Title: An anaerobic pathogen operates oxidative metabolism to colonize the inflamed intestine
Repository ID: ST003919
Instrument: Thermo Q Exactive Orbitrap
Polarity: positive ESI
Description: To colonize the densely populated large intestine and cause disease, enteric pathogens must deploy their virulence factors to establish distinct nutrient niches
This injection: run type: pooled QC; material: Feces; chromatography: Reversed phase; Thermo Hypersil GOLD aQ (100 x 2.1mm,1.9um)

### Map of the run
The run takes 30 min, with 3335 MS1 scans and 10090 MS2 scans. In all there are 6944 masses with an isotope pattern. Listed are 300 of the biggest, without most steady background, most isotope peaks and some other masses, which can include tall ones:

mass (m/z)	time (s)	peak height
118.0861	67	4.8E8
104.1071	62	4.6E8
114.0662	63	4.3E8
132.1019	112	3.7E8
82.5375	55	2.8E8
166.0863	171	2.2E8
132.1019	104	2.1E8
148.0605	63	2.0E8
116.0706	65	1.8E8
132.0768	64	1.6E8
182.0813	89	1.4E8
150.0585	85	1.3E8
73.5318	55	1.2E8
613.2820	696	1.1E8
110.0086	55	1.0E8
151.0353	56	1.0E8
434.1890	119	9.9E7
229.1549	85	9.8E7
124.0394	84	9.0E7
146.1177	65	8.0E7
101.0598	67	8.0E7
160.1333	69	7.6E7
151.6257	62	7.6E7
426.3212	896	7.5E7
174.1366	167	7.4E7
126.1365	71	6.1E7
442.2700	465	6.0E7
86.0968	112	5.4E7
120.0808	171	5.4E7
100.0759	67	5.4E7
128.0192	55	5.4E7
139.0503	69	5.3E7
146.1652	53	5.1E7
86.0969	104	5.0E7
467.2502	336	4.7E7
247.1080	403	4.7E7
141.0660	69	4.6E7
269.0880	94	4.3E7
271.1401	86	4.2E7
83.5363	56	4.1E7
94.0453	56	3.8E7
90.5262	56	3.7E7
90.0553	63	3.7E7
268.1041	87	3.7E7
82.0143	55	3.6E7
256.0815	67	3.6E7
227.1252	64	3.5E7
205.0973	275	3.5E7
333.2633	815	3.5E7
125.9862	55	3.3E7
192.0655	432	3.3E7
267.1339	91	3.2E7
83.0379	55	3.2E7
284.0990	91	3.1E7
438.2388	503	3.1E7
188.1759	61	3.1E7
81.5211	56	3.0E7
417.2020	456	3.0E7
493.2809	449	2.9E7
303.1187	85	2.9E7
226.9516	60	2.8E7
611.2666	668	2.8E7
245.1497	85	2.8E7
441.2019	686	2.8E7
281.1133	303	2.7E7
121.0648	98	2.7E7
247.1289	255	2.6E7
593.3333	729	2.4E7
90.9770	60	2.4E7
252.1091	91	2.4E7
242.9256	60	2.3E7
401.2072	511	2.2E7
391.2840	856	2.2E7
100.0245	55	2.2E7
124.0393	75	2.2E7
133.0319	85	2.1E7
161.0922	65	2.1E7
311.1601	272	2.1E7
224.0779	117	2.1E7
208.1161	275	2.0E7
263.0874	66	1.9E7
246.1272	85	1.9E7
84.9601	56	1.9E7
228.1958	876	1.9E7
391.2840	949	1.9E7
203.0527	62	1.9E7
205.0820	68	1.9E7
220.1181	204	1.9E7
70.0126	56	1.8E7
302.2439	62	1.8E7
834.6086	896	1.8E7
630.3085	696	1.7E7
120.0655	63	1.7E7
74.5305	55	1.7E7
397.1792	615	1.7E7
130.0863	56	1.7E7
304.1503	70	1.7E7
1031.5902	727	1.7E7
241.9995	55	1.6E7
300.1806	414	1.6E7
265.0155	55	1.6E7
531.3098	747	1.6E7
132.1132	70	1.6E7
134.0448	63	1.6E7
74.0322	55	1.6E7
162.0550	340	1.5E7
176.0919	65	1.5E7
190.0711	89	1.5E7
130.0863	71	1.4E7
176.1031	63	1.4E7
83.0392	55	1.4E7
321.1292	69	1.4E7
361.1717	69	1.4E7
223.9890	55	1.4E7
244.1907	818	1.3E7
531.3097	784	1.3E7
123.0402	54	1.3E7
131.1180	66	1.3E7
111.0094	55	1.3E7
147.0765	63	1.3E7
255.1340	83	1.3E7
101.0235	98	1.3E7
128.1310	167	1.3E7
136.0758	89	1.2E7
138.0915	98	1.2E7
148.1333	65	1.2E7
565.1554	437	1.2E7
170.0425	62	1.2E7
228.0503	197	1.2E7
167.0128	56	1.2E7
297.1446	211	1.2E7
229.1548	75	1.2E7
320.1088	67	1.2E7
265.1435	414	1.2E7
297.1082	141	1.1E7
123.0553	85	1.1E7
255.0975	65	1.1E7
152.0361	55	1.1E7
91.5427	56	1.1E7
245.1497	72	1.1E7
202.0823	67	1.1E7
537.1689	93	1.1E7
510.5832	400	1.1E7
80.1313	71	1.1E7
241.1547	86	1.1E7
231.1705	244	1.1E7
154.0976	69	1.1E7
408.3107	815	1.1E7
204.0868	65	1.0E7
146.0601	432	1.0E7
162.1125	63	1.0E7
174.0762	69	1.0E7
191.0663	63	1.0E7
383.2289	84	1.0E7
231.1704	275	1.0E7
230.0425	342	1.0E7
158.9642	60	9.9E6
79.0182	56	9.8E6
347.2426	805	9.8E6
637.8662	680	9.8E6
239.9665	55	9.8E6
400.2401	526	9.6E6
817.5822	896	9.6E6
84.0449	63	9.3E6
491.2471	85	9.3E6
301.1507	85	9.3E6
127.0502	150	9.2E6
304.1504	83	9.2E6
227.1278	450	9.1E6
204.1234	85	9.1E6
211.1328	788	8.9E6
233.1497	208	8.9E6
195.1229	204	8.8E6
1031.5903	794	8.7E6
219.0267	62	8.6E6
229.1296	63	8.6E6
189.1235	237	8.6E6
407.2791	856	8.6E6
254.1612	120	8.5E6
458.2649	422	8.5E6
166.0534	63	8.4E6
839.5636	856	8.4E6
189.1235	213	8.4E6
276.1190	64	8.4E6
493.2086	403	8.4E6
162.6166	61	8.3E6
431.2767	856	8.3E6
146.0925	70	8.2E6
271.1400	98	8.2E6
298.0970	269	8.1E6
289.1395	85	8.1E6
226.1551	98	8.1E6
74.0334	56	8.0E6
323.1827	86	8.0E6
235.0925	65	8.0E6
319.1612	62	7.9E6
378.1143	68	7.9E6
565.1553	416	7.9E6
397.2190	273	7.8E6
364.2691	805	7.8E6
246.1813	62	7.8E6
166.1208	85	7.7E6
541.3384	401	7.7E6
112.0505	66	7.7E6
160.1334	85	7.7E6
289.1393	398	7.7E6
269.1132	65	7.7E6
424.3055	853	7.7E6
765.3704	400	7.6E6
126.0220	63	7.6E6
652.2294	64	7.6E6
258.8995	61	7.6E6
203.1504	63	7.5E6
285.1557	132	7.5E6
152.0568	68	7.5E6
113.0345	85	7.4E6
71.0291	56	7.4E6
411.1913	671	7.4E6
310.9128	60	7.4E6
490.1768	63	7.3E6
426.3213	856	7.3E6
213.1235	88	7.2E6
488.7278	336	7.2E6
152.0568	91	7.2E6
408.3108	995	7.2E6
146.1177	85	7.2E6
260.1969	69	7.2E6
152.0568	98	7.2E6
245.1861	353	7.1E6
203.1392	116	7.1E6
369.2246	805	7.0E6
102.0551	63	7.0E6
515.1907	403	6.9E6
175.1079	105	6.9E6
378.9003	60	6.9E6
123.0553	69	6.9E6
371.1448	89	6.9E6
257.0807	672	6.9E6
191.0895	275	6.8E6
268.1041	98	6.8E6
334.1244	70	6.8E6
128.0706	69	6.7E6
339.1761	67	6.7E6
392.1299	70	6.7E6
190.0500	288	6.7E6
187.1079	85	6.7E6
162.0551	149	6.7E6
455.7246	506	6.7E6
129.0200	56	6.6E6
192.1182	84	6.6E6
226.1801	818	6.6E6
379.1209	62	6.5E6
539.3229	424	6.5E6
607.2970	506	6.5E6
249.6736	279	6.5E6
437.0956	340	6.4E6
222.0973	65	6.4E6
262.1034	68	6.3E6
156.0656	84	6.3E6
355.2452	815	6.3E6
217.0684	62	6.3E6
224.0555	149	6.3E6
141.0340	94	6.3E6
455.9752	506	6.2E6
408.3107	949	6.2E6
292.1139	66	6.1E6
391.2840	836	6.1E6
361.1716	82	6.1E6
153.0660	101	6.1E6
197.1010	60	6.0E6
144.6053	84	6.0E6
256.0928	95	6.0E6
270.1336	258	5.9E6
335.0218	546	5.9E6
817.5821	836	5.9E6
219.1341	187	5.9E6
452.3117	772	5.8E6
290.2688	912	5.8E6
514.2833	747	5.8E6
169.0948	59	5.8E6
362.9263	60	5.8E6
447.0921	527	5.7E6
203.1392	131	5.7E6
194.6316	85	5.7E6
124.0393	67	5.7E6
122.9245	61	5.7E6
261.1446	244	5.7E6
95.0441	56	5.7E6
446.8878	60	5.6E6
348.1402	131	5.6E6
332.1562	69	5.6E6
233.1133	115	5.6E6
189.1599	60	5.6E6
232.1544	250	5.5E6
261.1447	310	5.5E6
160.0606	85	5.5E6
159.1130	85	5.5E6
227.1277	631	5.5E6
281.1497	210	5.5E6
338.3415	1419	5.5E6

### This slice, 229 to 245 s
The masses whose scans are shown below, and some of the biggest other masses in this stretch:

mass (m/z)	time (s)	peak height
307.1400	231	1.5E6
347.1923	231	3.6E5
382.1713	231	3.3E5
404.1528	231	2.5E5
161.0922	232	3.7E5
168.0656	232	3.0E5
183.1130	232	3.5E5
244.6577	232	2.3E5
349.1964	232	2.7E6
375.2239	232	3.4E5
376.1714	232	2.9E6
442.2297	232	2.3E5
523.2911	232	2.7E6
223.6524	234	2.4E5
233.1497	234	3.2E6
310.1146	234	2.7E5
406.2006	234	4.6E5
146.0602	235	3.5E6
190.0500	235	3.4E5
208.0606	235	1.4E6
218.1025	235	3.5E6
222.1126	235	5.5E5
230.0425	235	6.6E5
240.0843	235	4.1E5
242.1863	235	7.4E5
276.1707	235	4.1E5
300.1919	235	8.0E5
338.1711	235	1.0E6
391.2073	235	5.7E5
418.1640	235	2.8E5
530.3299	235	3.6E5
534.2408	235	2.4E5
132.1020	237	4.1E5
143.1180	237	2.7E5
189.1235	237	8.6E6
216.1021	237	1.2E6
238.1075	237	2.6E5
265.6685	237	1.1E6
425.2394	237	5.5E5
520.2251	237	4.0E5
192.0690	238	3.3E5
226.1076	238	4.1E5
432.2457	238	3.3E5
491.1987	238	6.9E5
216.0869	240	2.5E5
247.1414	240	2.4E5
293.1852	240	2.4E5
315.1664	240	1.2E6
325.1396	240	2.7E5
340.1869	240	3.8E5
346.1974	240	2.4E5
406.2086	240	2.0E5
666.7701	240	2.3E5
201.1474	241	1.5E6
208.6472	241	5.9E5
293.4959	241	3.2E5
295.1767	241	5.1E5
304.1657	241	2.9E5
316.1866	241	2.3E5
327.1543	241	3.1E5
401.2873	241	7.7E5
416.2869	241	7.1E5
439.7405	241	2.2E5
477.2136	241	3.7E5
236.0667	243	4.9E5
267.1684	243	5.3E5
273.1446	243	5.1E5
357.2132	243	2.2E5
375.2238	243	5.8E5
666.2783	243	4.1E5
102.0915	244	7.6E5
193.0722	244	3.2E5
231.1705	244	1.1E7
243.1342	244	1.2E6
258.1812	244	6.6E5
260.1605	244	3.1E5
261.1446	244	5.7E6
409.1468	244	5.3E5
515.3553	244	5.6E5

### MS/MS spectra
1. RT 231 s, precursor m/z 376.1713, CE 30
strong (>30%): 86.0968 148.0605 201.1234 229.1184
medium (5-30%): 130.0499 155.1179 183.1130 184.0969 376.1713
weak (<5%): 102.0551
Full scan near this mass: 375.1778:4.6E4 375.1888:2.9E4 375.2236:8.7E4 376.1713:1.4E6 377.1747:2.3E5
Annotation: C15H26N3O8+; most likely C15H25N3O8 as [M+H]+. No structure assigned.
Structure candidates for C15H25N3O8 [M+H]+, most likely first: Asp-Ile-Glu, CCC(C)C(NC(=O)C(N)CC(=O)O)C(=O)NC(CCC(=O)O)C(=O)O, p=0.11; Asp-Leu-Glu, CC(C)CC(NC(=O)C(N)CC(=O)O)C(=O)NC(CCC(=O)O)C(=O)O, p=0.09; CC(C)CC(NC(=O)CC(N)C(=O)O)C(=O)NC(CCC(=O)O)C(=O)O (in silico), p=0.04; none of these, p=0.76
Peak assignments: 86.0968 C5H12N+; 102.0551 C4H8NO2+; 130.0499 C5H8NO3+; 148.0605 C5H10NO4+; 155.1179 C8H15N2O+; 183.1130 C9H15N2O2+; 184.0969 C9H14NO3+; 201.1234 C9H17N2O3+; 229.1184 C10H17N2O4+; 376.1713 C15H26N3O8+ precursor

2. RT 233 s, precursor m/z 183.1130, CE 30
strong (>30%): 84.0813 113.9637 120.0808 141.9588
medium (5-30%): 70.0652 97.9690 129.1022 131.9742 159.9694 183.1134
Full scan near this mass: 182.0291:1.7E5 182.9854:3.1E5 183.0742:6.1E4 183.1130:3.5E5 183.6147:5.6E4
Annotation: Best ion formula, uncertain: C9H15N2O2+. The call may need more than this one scan. Some main peaks are unassigned, so the spectrum may be mixed. The spectrum may be mixed.

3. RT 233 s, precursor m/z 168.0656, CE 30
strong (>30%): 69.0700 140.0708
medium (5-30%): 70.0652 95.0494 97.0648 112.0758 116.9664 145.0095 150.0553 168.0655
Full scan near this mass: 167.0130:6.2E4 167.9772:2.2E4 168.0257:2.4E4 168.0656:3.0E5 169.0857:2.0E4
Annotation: The ion is C8H10NO3+.
Peak assignments: 69.0700 C5H9+ loss of C3HNO3; 70.0652 C4H8N+ loss of C4H2O3; 95.0494 C6H7O+ loss of C2H3NO2; 97.0648 C6H9O+ loss of C2HNO2; 112.0758 C6H10NO+ loss of C2O2; 140.0708 C7H10NO2+ loss of CO; 150.0553 C8H8NO2+ loss of H2O; 168.0655 C8H10NO3+ precursor

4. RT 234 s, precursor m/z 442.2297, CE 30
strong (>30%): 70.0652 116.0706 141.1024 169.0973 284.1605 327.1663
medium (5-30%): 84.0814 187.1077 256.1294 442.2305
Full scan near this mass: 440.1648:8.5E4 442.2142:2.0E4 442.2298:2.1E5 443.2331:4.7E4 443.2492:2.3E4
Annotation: C19H32N5O7+; most likely C19H31N5O7 as [M+H]+. No structure assigned. Likely class: Polypeptides.
Structure candidates for C19H31N5O7 [M+H]+, most likely first: CC(NC(=O)C1CCCN1C(=O)C(C)NC(=O)C(N)CO)C(=O)N1CCCC1C(=O)O (in silico), p=0.18; none of these, p=0.82
Peak assignments: 70.0652 C4H8N+; 84.0814 C5H10N+; 116.0706 C5H10NO2+; 141.1024 C7H13N2O+; 169.0973 C8H13N2O2+; 187.1077 C8H15N2O3+; 256.1294 C11H18N3O4+; 284.1605 C13H22N3O4+; 327.1663 C14H23N4O5+; 442.2305 C19H32N5O7+ precursor

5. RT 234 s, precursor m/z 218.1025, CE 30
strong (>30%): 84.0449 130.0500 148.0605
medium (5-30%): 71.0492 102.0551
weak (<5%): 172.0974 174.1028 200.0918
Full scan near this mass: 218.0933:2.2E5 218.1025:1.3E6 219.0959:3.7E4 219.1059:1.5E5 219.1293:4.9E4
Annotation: C9H16NO5+; most likely C9H15NO5 as [M+H]+. No structure assigned. Likely class: Carboxylic acids and derivatives.
Structure candidates for C9H15NO5 [M+H]+, most likely first: 2-(butanoylamino)pentanedioic acid, CCCC(=O)NC(CCC(=O)O)C(=O)O, p=0.44; none of these, p=0.56
Peak assignments: 71.0492 C4H7O+; 84.0449 C4H6NO+; 102.0551 C4H8NO2+; 130.0500 C5H8NO3+ loss of C4H8O2; 148.0605 C5H10NO4+ loss of C4H6O

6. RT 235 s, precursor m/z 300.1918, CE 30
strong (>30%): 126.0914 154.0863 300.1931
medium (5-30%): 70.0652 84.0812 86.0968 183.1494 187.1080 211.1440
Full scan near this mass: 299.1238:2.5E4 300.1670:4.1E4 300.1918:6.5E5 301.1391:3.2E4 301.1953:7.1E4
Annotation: C14H26N3O4+; most likely C14H25N3O4 as [M+H]+. No structure assigned.
Peak assignments: 70.0652 C4H8N+; 84.0812 C5H10N+; 86.0968 C5H12N+; 126.0914 C7H12NO+; 154.0863 C8H12NO2+; 183.1494 C10H19N2O+; 187.1080 C8H15N2O3+; 211.1440 C11H19N2O2+ loss of C3H7NO2; 300.1931 C14H26N3O4+ precursor

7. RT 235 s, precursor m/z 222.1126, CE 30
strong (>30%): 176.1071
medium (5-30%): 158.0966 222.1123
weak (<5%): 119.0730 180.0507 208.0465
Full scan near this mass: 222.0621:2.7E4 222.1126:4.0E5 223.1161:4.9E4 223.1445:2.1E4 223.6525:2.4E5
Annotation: The ion is C12H16NO3+.
Peak assignments: 158.0966 C11H12N+ loss of CH2O2 + H2O; 176.1071 C11H14NO+ loss of CH2O2; 222.1123 C12H16NO3+ precursor

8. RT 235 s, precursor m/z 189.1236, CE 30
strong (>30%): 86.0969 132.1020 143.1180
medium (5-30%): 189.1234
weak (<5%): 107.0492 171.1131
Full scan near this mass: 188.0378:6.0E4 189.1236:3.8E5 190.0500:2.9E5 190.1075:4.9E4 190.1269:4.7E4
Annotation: C8H17N2O3+; most likely C8H16N2O3 as [M+H]+. No structure assigned. Likely class: Carboxylic acids and derivatives.
Structure candidates for C8H16N2O3 [M+H]+, most likely first: Gly-Ile, CCC(C)C(NC(=O)CN)C(=O)O, p=0.16; Gly-Leu, CC(C)CC(NC(=O)CN)C(=O)O, p=0.12; none of these, p=0.72
Peak assignments: 86.0969 C5H12N+; 132.1020 C6H14NO2+ loss of C2H3NO; 143.1180 C7H15N2O+ loss of CH2O2; 189.1234 C8H17N2O3+ precursor

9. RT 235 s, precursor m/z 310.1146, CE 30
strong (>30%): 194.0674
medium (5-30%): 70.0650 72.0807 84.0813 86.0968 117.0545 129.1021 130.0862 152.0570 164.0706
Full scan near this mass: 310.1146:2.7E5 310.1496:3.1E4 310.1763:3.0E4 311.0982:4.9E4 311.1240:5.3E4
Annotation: C12H16N5O5+; most likely C12H15N5O5 as [M+H]+. No structure assigned.
Peak assignments: 70.0650 C4H8N+; 72.0807 C4H10N+; 84.0813 C5H10N+; 86.0968 C5H12N+; 117.0545 C5H9O3+; 129.1021 C6H13N2O+; 130.0862 C6H12NO2+; 152.0570 C5H6N5O+; 164.0706 C9H10NO2+; 194.0674 C7H8N5O2+

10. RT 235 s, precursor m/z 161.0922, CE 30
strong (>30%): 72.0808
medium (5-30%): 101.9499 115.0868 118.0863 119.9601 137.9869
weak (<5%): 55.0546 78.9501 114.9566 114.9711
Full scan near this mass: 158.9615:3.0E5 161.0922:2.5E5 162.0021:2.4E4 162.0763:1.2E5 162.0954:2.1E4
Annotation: Best ion formula, uncertain: C6H13N2O3+. The call may need more than this one scan.
Structure candidates for C6H12N2O3 [M+H]+, most likely first: N-carbamoyl-valine, CC(C)C(NC(N)=O)C(=O)O, p=0.57; none of these, p=0.43
Peak assignments: 55.0546 C4H7+; 72.0808 C4H10N+ loss of C2H3NO3; 115.0868 C5H11N2O+ loss of CH2O2; 118.0863 C5H12NO2+ loss of HNCO

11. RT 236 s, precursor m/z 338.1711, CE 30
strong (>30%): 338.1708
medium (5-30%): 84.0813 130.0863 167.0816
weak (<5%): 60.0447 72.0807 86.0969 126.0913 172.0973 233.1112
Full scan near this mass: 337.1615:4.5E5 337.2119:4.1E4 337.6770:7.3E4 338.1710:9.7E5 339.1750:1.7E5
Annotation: Best ion formula, uncertain: C16H24N3O5+.
Peak assignments: 60.0447 C2H6NO+; 72.0807 C4H10N+; 84.0813 C5H10N+; 86.0969 C5H12N+; 126.0913 C7H12NO+; 130.0863 C6H12NO2+; 167.0816 C8H11N2O2+; 172.0973 C8H14NO3+; 338.1708 C16H24N3O5+ precursor

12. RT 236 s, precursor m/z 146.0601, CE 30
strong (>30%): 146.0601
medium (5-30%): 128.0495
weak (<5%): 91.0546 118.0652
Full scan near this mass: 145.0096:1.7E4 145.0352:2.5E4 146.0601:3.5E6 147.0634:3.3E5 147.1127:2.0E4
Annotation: The ion is C9H8NO+.
Peak assignments: 91.0546 C7H7+ loss of C2HNO; 118.0652 C8H8N+ loss of CO; 128.0495 C9H6N+ loss of H2O; 146.0601 C9H8NO+ precursor

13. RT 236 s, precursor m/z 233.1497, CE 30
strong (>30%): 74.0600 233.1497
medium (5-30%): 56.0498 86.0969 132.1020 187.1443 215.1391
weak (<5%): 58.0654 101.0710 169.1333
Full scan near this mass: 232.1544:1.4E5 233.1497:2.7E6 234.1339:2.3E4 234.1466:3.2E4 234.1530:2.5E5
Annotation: The ion is C10H21N2O4+. Likely class: Carboxylic acids and derivatives.
Peak assignments: 56.0498 C3H6N+; 74.0600 C3H8NO+; 86.0969 C5H12N+; 132.1020 C6H14NO2+; 187.1443 C9H19N2O2+ loss of CH2O2; 215.1391 C10H19N2O3+ loss of H2O; 233.1497 C10H21N2O4+ precursor

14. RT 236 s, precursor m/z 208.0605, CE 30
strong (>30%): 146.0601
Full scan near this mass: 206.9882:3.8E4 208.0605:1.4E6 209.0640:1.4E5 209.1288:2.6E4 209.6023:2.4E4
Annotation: The ion is C10H10NO4+.
Peak assignments: 146.0601 C9H8NO+ loss of CH2O3

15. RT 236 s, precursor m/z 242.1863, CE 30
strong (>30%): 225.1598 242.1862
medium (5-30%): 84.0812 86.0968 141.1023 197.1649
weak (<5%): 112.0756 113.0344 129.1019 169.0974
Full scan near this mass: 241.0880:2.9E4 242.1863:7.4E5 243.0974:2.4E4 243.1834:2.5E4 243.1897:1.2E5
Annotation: C12H24N3O2+; most likely C12H23N3O2 as [M+H]+. No structure assigned.
Structure candidates for C12H23N3O2 [M+H]+, most likely first: 3-(4-aminobutyl)-6-(2-methylpropyl)piperazine-2,5-dione, CC(C)CC1NC(=O)C(CCCCN)NC1=O, p=0.40; 3-(4-aminobutyl)-6-[(2S)-butan-2-yl]piperazine-2,5-dione, CCC(C)C1NC(=O)C(CCCCN)NC1=O (in silico), p=0.10; none of these, p=0.50
Peak assignments: 84.0812 C5H10N+; 86.0968 C5H12N+; 113.0344 C4H5N2O2+; 129.1019 C6H13N2O+; 141.1023 C7H13N2O+; 169.0974 C8H13N2O2+ loss of C4H11N; 197.1649 C11H21N2O+ loss of CH3NO; 225.1598 C12H21N2O2+ loss of NH3; 242.1862 C12H24N3O2+ precursor

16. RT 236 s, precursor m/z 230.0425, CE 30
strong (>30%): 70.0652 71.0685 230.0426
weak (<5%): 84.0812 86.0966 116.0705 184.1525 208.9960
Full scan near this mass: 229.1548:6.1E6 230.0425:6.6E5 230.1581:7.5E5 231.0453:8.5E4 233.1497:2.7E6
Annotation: The ion is C10H9NNaO4+. This ion alone may not settle the call. The spectrum may be mixed.

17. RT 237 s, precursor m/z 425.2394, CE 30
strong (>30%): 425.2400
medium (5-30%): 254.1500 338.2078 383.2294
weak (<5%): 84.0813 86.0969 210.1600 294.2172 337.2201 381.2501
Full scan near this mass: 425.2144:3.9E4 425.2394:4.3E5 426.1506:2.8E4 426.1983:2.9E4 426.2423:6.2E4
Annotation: C20H33N4O6+; most likely C20H32N4O6 as [M+H]+. No structure assigned. Likely class: Carboxylic acids and derivatives.
Peak assignments: 84.0813 C5H10N+; 86.0969 C5H12N+; 210.1600 C11H20N3O+; 254.1500 C12H20N3O3+; 294.2172 C16H28N3O2+; 338.2078 C17H28N3O4+ loss of C3H5NO2; 381.2501 C19H33N4O4+ loss of CO2; 383.2294 C18H31N4O5+ loss of C2H2O; 425.2400 C20H33N4O6+ precursor

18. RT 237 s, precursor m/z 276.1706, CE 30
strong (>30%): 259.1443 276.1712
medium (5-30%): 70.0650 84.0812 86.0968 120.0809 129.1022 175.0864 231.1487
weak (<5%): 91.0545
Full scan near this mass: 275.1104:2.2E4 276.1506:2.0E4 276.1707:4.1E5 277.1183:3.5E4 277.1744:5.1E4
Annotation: The ion is C15H22N3O2+. Likely class: Carboxylic acids and derivatives.
Structure candidates for C15H21N3O2 [M+H]+, most likely first: 3-(4-aminobutyl)-6-benzylpiperazine-2,5-dione, NCCCCC1NC(=O)C(Cc2ccccc2)NC1=O, p=0.41; none of these, p=0.59
Peak assignments: 70.0650 C4H8N+; 84.0812 C5H10N+; 86.0968 C5H12N+; 91.0545 C7H7+; 120.0809 C8H10N+; 129.1022 C6H13N2O+; 175.0864 C10H11N2O+; 231.1487 C14H19N2O+ loss of CH3NO; 259.1443 C15H19N2O2+ loss of NH3; 276.1712 C15H22N3O2+ precursor

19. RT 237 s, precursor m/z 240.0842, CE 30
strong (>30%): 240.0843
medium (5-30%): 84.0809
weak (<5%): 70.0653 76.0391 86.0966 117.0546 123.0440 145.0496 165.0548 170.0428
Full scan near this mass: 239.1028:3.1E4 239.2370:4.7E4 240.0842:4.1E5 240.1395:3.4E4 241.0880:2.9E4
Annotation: Appears at about the same time as scan 5, and together they fit one molecule, C9H15NO5, as [M+H]+ there and [M+Na]+ here. [M+Na]+ of C9H15NO5; probably 2-(butanoylamino)pentanedioic acid, CCCC(=O)NC(CCC(=O)O)C(=O)O or a near isomer. Likely class: Carboxylic acids and derivatives.
Structure candidates for C9H15NO5 [M+Na]+, most likely first: 2-(butanoylamino)pentanedioic acid, CCCC(=O)NC(CCC(=O)O)C(=O)O, p=0.33; none of these, p=0.67
Peak assignments: 70.0653 C4H8N+; 76.0391 C2H6NO2+; 84.0809 C5H10N+; 86.0966 C5H12N+; 117.0546 C5H9O3+; 123.0440 C7H7O2+; 145.0496 C6H9O4+ loss of C3H6NNaO; 165.0548 C9H9O3+; 170.0428 C5H9NNaO4+ loss of C4H6O; 240.0843 C9H15NNaO5+ precursor

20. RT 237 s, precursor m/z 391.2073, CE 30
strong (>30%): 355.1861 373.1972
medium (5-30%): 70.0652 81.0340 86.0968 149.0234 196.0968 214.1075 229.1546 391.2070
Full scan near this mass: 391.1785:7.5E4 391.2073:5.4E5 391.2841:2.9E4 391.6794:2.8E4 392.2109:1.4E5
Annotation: C17H31N2O8+; most likely C17H30N2O8 as [M+H]+. No structure assigned. Likely class: Carboxylic acids and derivatives.
Structure candidates for C17H30N2O8 [M+H]+, most likely first: CC(C)CC(NC(=O)C1CCCN1CC(=O)C(O)C(O)C(O)CO)C(=O)O (in silico), p=0.06; CCC(C)C(NC(=O)C1CCCN1CC(=O)C(O)C(O)C(O)CO)C(=O)O (in silico), p=0.05; none of these, p=0.89
Peak assignments: 70.0652 C4H8N+; 81.0340 C5H5O+; 86.0968 C5H12N+; 149.0234 C8H5O3+; 196.0968 C10H14NO3+; 214.1075 C10H16NO4+; 229.1546 C11H21N2O3+; 355.1861 C17H27N2O6+ loss of 2 H2O; 373.1972 C17H29N2O7+ loss of H2O; 391.2070 C17H31N2O8+ precursor

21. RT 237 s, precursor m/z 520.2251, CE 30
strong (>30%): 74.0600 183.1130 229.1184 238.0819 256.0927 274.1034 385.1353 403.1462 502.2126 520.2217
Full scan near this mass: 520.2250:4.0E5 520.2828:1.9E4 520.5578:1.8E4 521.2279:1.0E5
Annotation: Low-mass fragments fit 74.0600 C3H8NO+. No formula scored well. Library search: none.

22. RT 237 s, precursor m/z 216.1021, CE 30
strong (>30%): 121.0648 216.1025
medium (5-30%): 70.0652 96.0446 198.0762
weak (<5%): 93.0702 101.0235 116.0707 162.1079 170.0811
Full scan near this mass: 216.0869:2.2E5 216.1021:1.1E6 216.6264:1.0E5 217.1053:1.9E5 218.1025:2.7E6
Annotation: C13H14NO2+; most likely C13H13NO2 as [M+H]+. No structure assigned.
Structure candidates for C13H14NO2 [M]+, most likely first: Oc1ccc(CC[n+]2cccc(O)c2)cc1 (in silico), p=0.19; none of these, p=0.81
Peak assignments: 70.0652 C4H8N+; 96.0446 C5H6NO+; 121.0648 C8H9O+ loss of C5H5NO; 216.1025 C13H14NO2+ precursor

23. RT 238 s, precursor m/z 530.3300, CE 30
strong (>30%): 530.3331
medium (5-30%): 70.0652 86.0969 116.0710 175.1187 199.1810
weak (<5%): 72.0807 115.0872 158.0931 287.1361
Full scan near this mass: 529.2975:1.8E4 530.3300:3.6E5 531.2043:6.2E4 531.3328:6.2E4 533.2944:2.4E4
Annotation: C23H44N7O7+; most likely C23H43N7O7 as [M+H]+. No structure assigned. Likely class: Polypeptides.
Peak assignments: 70.0652 C4H8N+; 72.0807 C4H10N+; 86.0969 C5H12N+; 115.0872 C5H11N2O+; 116.0710 C5H10NO2+; 158.0931 C6H12N3O2+; 175.1187 C6H15N4O2+; 199.1810 C11H23N2O+; 287.1361 C11H19N4O5+; 530.3331 C23H44N7O7+ precursor

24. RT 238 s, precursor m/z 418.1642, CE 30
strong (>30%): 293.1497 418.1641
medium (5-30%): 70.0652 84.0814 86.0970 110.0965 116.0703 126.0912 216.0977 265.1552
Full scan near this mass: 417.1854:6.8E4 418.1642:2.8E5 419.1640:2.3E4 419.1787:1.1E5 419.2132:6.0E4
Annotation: Low-mass fragments fit 126.0912 C7H12NO+, 116.0703 C5H10NO2+, 110.0965 C7H12N+, 86.0970 C5H12N+, 84.0814 C5H10N+, 70.0652 C4H8N+. Often a marker: 86.0970 (leucine or isoleucine immonium), 84.0814 (lysine or pipecolate immonium), 70.0652 (proline immonium); isomers are possible. Ranked ion formulas (unconfirmed): C17H28N3O7S+ 0.49. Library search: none.

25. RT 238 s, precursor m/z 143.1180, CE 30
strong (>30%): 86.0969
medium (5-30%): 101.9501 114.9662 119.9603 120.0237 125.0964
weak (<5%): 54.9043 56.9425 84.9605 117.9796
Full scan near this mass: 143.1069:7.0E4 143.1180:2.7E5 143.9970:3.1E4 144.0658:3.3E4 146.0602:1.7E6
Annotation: Elutes with scan 8, which has this ion among its fragments, so it may be a piece broken off in the ion source. From this scan alone: The ion is C7H15N2O+. May be an in-source fragment.
Peak assignments: 86.0969 C5H12N+ loss of C2H3NO

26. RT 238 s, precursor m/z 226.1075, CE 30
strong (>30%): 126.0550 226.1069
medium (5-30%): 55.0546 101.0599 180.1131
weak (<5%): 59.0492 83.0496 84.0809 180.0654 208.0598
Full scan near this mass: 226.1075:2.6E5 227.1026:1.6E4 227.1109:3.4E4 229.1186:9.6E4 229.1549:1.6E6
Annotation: The ion is C11H16NO4+.
Peak assignments: 55.0546 C4H7+; 59.0492 C3H7O+; 83.0496 C5H7O+; 84.0809 C5H10N+; 101.0599 C5H9O2+; 126.0550 C6H8NO2+; 180.0654 C9H10NO3+ loss of C2H6O; 226.1069 C11H16NO4+ precursor

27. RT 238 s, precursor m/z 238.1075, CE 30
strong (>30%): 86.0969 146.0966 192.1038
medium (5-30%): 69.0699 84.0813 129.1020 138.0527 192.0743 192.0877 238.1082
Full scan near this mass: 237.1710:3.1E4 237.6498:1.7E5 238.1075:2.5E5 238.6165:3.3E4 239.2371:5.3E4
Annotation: C12H16NO4+; most likely C12H15NO4 as [M+H]+. No structure assigned. The spectrum may be mixed.

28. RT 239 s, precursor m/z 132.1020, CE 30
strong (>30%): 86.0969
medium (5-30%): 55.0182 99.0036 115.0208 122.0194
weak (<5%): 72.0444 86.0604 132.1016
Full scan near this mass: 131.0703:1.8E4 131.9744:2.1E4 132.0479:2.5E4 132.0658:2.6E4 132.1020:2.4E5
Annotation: C6H14NO2+; most likely C6H13NO2 as [M+H]+. No structure assigned. Likely class: Carboxylic acids and derivatives.
Structure candidates for C6H13NO2 [M+H]+, most likely first: Leucine, CC(C)CC(N)C(=O)O, p=0.10; Isoleucine, CCC(C)C(N)C(=O)O, p=0.10; Norleucine, CCCCC(N)C(=O)O, p=0.03; none of these, p=0.77
Peak assignments: 55.0182 C3H3O+; 86.0604 C4H8NO+ loss of C2H6O; 86.0969 C5H12N+ loss of CH2O2; 132.1016 C6H14NO2+ precursor

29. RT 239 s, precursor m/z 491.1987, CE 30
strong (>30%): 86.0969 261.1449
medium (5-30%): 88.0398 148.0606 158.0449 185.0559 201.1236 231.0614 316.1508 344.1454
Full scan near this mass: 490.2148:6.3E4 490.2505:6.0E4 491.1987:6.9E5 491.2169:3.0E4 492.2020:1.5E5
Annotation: C19H31N4O11+; most likely C19H30N4O11 as [M+H]+. No structure assigned.
Structure candidates for C19H30N4O11 [M+H]+, most likely first: CC(C)CC(NC(=O)C(CC(=O)O)NC(=O)C(N)CC(=O)O)C(=O)NC(CCC(=O)O)C(=O)O (in silico), p=0.07; Asp-Leu-Glu-Asp, CC(C)CC(NC(=O)C(N)CC(=O)O)C(=O)NC(CCC(=O)O)C(=O)NC(CC(=O)O)C(=O)O, p=0.03; none of these, p=0.90
Peak assignments: 86.0969 C5H12N+; 88.0398 C3H6NO2+; 148.0606 C5H10NO4+; 158.0449 C6H8NO4+; 185.0559 C7H9N2O4+; 201.1236 C9H17N2O3+; 231.0614 C8H11N2O6+; 261.1449 C11H21N2O5+; 316.1508 C13H22N3O6+; 344.1454 C14H22N3O7+

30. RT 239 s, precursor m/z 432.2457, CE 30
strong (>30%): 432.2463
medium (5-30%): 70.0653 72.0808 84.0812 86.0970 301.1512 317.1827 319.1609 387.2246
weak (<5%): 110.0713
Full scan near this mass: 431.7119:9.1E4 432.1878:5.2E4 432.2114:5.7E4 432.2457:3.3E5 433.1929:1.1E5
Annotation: Best ion formula, uncertain: C18H34N5O7+.
Peak assignments: 70.0653 C4H8N+; 72.0808 C4H10N+; 84.0812 C5H10N+; 86.0970 C5H12N+; 110.0713 C5H8N3+; 301.1512 C12H21N4O5+; 317.1827 C13H25N4O5+; 319.1609 C12H23N4O6+; 387.2246 C17H31N4O6+ loss of CH3NO; 432.2463 C18H34N5O7+ precursor

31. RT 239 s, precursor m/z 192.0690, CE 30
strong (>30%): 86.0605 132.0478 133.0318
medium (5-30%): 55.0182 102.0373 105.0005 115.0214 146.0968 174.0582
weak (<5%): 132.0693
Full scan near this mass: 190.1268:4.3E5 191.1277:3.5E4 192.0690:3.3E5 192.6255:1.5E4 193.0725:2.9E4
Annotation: [M+H]+ of C7H13NO3S, probably 3-(2-acetamidoethylsulfanyl)propanoic acid, CC(=O)NCCSCCC(=O)O. Likely class: Carboxylic acids and derivatives.
Structure candidates for C7H13NO3S [M+H]+, most likely first: 3-(2-acetamidoethylsulfanyl)propanoic acid, CC(=O)NCCSCCC(=O)O, p=0.72; none of these, p=0.28
Peak assignments: 55.0182 C3H3O+; 86.0605 C4H8NO+ (*CCNC(C)=O); 102.0373 C4H8NS+ loss of C3H6O3; 105.0005 C3H5O2S+ loss of C4H9NO; 115.0214 C5H7OS+ loss of C2H7NO2; 132.0478 C5H10NOS+ (*CSCCNC(C)=O); 133.0318 C5H9O2S+ (*CCSCCC(=O)O); 174.0582 C7H12NO2S+ loss of H2O

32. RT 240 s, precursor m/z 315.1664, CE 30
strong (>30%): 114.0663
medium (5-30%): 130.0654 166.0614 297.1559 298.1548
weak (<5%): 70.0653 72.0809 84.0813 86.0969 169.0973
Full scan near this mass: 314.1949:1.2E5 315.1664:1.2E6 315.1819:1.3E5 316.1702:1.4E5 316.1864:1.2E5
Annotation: C13H23N4O5+; most likely C13H22N4O5 as [M+H]+. No structure assigned.
Peak assignments: 70.0653 C4H8N+; 114.0663 C4H8N3O+; 130.0654 C9H8N+; 166.0614 C7H8N3O2+; 297.1559 C13H21N4O4+ loss of H2O

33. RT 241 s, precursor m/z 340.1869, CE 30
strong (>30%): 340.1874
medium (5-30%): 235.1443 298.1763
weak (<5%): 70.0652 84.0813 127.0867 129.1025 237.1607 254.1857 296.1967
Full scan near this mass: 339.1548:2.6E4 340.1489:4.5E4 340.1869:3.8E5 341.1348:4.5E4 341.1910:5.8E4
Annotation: The ion is C16H26N3O5+.
Peak assignments: 70.0652 C4H8N+; 84.0813 C5H10N+; 127.0867 C6H11N2O+; 129.1025 C6H13N2O+; 235.1443 C13H19N2O2+; 237.1607 C13H21N2O2+; 254.1857 C13H24N3O2+ loss of C3H2O3; 296.1967 C15H26N3O3+ loss of CO2; 298.1763 C14H24N3O4+ loss of C2H2O; 340.1874 C16H26N3O5+ precursor

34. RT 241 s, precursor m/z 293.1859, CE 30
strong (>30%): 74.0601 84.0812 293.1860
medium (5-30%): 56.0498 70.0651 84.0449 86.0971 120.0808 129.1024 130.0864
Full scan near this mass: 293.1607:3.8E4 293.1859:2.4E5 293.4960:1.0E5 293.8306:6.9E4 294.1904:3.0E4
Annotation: Best ion formula, uncertain: C16H25N2O3+.
Peak assignments: 56.0498 C3H6N+; 70.0651 C4H8N+; 74.0601 C3H8NO+; 84.0449 C4H6NO+; 84.0812 C5H10N+; 86.0971 C5H12N+; 120.0808 C8H10N+; 129.1024 C6H13N2O+; 130.0864 C6H12NO2+; 293.1860 C16H25N2O3+ precursor

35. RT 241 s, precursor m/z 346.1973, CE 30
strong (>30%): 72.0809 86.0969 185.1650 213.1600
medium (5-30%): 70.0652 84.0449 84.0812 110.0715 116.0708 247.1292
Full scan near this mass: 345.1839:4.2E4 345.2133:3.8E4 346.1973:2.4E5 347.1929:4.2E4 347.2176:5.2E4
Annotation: C15H28N3O6+; most likely C15H27N3O6 as [M+H]+. No structure assigned. Likely class: Polypeptides.
Structure candidates for C15H27N3O6 [M+H]+, most likely first: Val-Leu-Asp, CC(C)CC(NC(=O)C(N)C(C)C)C(=O)NC(CC(=O)O)C(=O)O, p=0.11; Val-Ile-Asp, CCC(C)C(NC(=O)C(N)C(C)C)C(=O)NC(CC(=O)O)C(=O)O, p=0.05; Leu-Val-Asp, CC(C)CC(N)C(=O)NC(C(=O)NC(CC(=O)O)C(=O)O)C(C)C, p=0.03; none of these, p=0.81
Peak assignments: 70.0652 C4H8N+; 72.0809 C4H10N+; 84.0449 C4H6NO+; 84.0812 C5H10N+; 86.0969 C5H12N+; 110.0715 C5H8N3+; 116.0708 C5H10NO2+; 185.1650 C10H21N2O+; 213.1600 C11H21N2O2+; 247.1292 C10H19N2O5+ loss of C5H9NO

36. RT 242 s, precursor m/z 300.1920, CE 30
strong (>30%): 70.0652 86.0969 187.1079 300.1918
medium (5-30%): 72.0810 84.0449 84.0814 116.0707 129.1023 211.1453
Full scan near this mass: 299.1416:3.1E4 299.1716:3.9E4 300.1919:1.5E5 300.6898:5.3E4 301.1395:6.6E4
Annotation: C14H26N3O4+; most likely C14H25N3O4 as [M+H]+. No structure assigned.
Structure candidates for C14H25N3O4 [M+H]+, most likely first: Ile-Pro-Ala, CCC(C)C(N)C(=O)N1CCCC1C(=O)NC(C)C(=O)O, p=0.16; Leu-Pro-Ala, CC(C)CC(N)C(=O)N1CCCC1C(=O)NC(C)C(=O)O, p=0.11; none of these, p=0.73
Peak assignments: 70.0652 C4H8N+; 72.0810 C4H10N+; 84.0449 C4H6NO+; 84.0814 C5H10N+; 86.0969 C5H12N+; 116.0707 C5H10NO2+; 129.1023 C6H13N2O+; 187.1079 C8H15N2O3+; 211.1453 C11H19N2O2+ loss of C3H7NO2; 300.1918 C14H26N3O4+ precursor

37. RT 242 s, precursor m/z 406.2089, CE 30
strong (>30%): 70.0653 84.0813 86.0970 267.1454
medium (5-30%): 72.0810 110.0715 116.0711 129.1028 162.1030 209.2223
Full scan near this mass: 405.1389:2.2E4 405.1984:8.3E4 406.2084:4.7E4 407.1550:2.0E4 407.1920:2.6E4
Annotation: Low-mass fragments fit 162.1030 C9H12N3+, 129.1028 C6H13N2O+, 116.0711 C5H10NO2+, 110.0715 C5H8N3+, 86.0970 C5H12N+, 84.0813 C5H10N+, 72.0810 C4H10N+, 70.0653 C4H8N+. Often a marker: 86.0970 (leucine or isoleucine immonium), 84.0813 (lysine or pipecolate immonium), 70.0653 (proline immonium); isomers are possible. Ranked ion formulas (unconfirmed): C19H28N5O5+ 0.13. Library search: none.

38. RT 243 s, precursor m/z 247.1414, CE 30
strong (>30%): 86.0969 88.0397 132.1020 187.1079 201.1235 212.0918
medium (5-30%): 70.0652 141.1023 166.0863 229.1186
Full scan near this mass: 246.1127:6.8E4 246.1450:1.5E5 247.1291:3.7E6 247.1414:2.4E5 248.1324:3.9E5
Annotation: C9H19N4O4+; most likely C9H18N4O4 as [M+H]+. No structure assigned. Likely class: Carboxylic acids and derivatives. The spectrum may be mixed.
Peak assignments: 70.0652 C4H8N+; 86.0969 C5H12N+; 88.0397 C3H6NO2+; 132.1020 C6H14NO2+; 141.1023 C7H13N2O+; 187.1079 C8H15N2O3+ loss of CH4N2O

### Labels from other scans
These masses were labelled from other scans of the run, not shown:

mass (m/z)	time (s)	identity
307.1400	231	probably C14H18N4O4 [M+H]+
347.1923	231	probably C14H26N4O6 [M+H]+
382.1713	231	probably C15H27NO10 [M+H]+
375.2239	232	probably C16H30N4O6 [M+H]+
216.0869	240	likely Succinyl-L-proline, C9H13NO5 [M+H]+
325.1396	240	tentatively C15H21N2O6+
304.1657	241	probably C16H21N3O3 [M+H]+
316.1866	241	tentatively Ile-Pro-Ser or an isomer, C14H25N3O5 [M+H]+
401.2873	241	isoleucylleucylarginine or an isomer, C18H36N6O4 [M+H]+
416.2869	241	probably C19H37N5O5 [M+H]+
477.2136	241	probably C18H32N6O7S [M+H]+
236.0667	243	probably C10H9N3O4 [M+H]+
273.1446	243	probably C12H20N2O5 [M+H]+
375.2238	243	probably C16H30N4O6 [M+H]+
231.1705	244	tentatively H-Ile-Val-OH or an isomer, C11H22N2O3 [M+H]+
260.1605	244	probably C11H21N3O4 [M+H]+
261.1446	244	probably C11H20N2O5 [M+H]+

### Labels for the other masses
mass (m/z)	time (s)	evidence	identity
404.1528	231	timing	probably [M+Na]+ of the molecule that gives 382.1713 (C15H27NO10)
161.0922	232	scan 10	tentatively C6H13N2O3+
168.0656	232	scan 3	C8H10NO3+
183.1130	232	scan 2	tentatively C9H15N2O2+ (the spectrum may be mixed)
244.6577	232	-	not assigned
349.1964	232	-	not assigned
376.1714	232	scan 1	probably C15H25N3O8 [M+H]+
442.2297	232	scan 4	probably C19H31N5O7 [M+H]+
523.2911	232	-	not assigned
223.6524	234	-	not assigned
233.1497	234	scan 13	C10H21N2O4+
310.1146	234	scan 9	probably C12H15N5O5 [M+H]+
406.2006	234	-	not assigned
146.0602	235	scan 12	C9H8NO+
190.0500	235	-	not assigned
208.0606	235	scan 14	C10H10NO4+
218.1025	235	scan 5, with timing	probably [M+H]+ of the molecule that gives 240.0843 (likely 2-(butanoylamino)pentanedioic acid or an isomer)
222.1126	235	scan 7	C12H16NO3+
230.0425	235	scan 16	probably C10H9NNaO4+ (the spectrum may be mixed)
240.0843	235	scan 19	likely 2-(butanoylamino)pentanedioic acid or an isomer, C9H15NO5 [M+Na]+
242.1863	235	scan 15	probably C12H23N3O2 [M+H]+
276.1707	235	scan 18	C15H22N3O2+
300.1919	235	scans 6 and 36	probably C14H25N3O4 [M+H]+
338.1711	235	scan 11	tentatively C16H24N3O5+
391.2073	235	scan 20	probably C17H30N2O8 [M+H]+
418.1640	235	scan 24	not assigned
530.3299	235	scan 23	probably C23H43N7O7 [M+H]+
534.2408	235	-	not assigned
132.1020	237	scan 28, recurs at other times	probably C6H13NO2 [M+H]+ (perhaps background, or a peak's tail)
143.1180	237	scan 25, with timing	C7H15N2O+, probably an in-source fragment of the molecule that gives 189.1235 (C8H16N2O3)
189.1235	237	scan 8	probably C8H16N2O3 [M+H]+
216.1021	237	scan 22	probably C13H13NO2 [M+H]+
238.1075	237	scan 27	probably C12H15NO4 [M+H]+ (the spectrum may be mixed)
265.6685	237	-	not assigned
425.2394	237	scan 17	probably C20H32N4O6 [M+H]+
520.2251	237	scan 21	not assigned
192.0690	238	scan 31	likely 3-(2-acetamidoethylsulfanyl)propanoic acid, C7H13NO3S [M+H]+
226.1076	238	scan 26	C11H16NO4+
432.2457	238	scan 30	tentatively C18H34N5O7+
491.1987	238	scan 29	probably C19H30N4O11 [M+H]+
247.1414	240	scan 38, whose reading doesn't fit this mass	not assigned
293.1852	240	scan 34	tentatively C16H25N2O3+
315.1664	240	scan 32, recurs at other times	probably C13H22N4O5 [M+H]+ (perhaps background, or a peak's tail)
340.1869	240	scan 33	C16H26N3O5+
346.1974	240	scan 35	probably C15H27N3O6 [M+H]+
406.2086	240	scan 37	not assigned
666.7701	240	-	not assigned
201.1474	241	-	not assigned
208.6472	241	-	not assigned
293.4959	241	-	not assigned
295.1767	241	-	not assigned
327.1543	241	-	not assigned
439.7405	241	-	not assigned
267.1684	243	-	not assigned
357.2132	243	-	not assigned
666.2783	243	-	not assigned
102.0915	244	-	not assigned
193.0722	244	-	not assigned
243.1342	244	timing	probably [M+H-H2O]+ of the molecule that gives 261.1446 (C11H20N2O5)
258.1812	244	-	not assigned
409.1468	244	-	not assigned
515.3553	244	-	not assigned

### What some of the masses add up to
- At 231 s, 2 masses probably come from one molecule, C15H27NO10: 382.1713 [M+H]+ and 404.1528 [M+Na]+.
- At 235 s, 2 masses probably come from one molecule, likely 2-(butanoylamino)pentanedioic acid or an isomer (C9H15NO5): 240.0843 [M+Na]+ and 218.1025 [M+H]+.
- At 237 s, 2 masses probably come from one molecule, C8H16N2O3: 189.1235 [M+H]+ and 143.1180 fragment.
- At 244 s, 2 masses probably come from one molecule, C11H20N2O5: 261.1446 [M+H]+ and 243.1342 [M+H-H2O]+.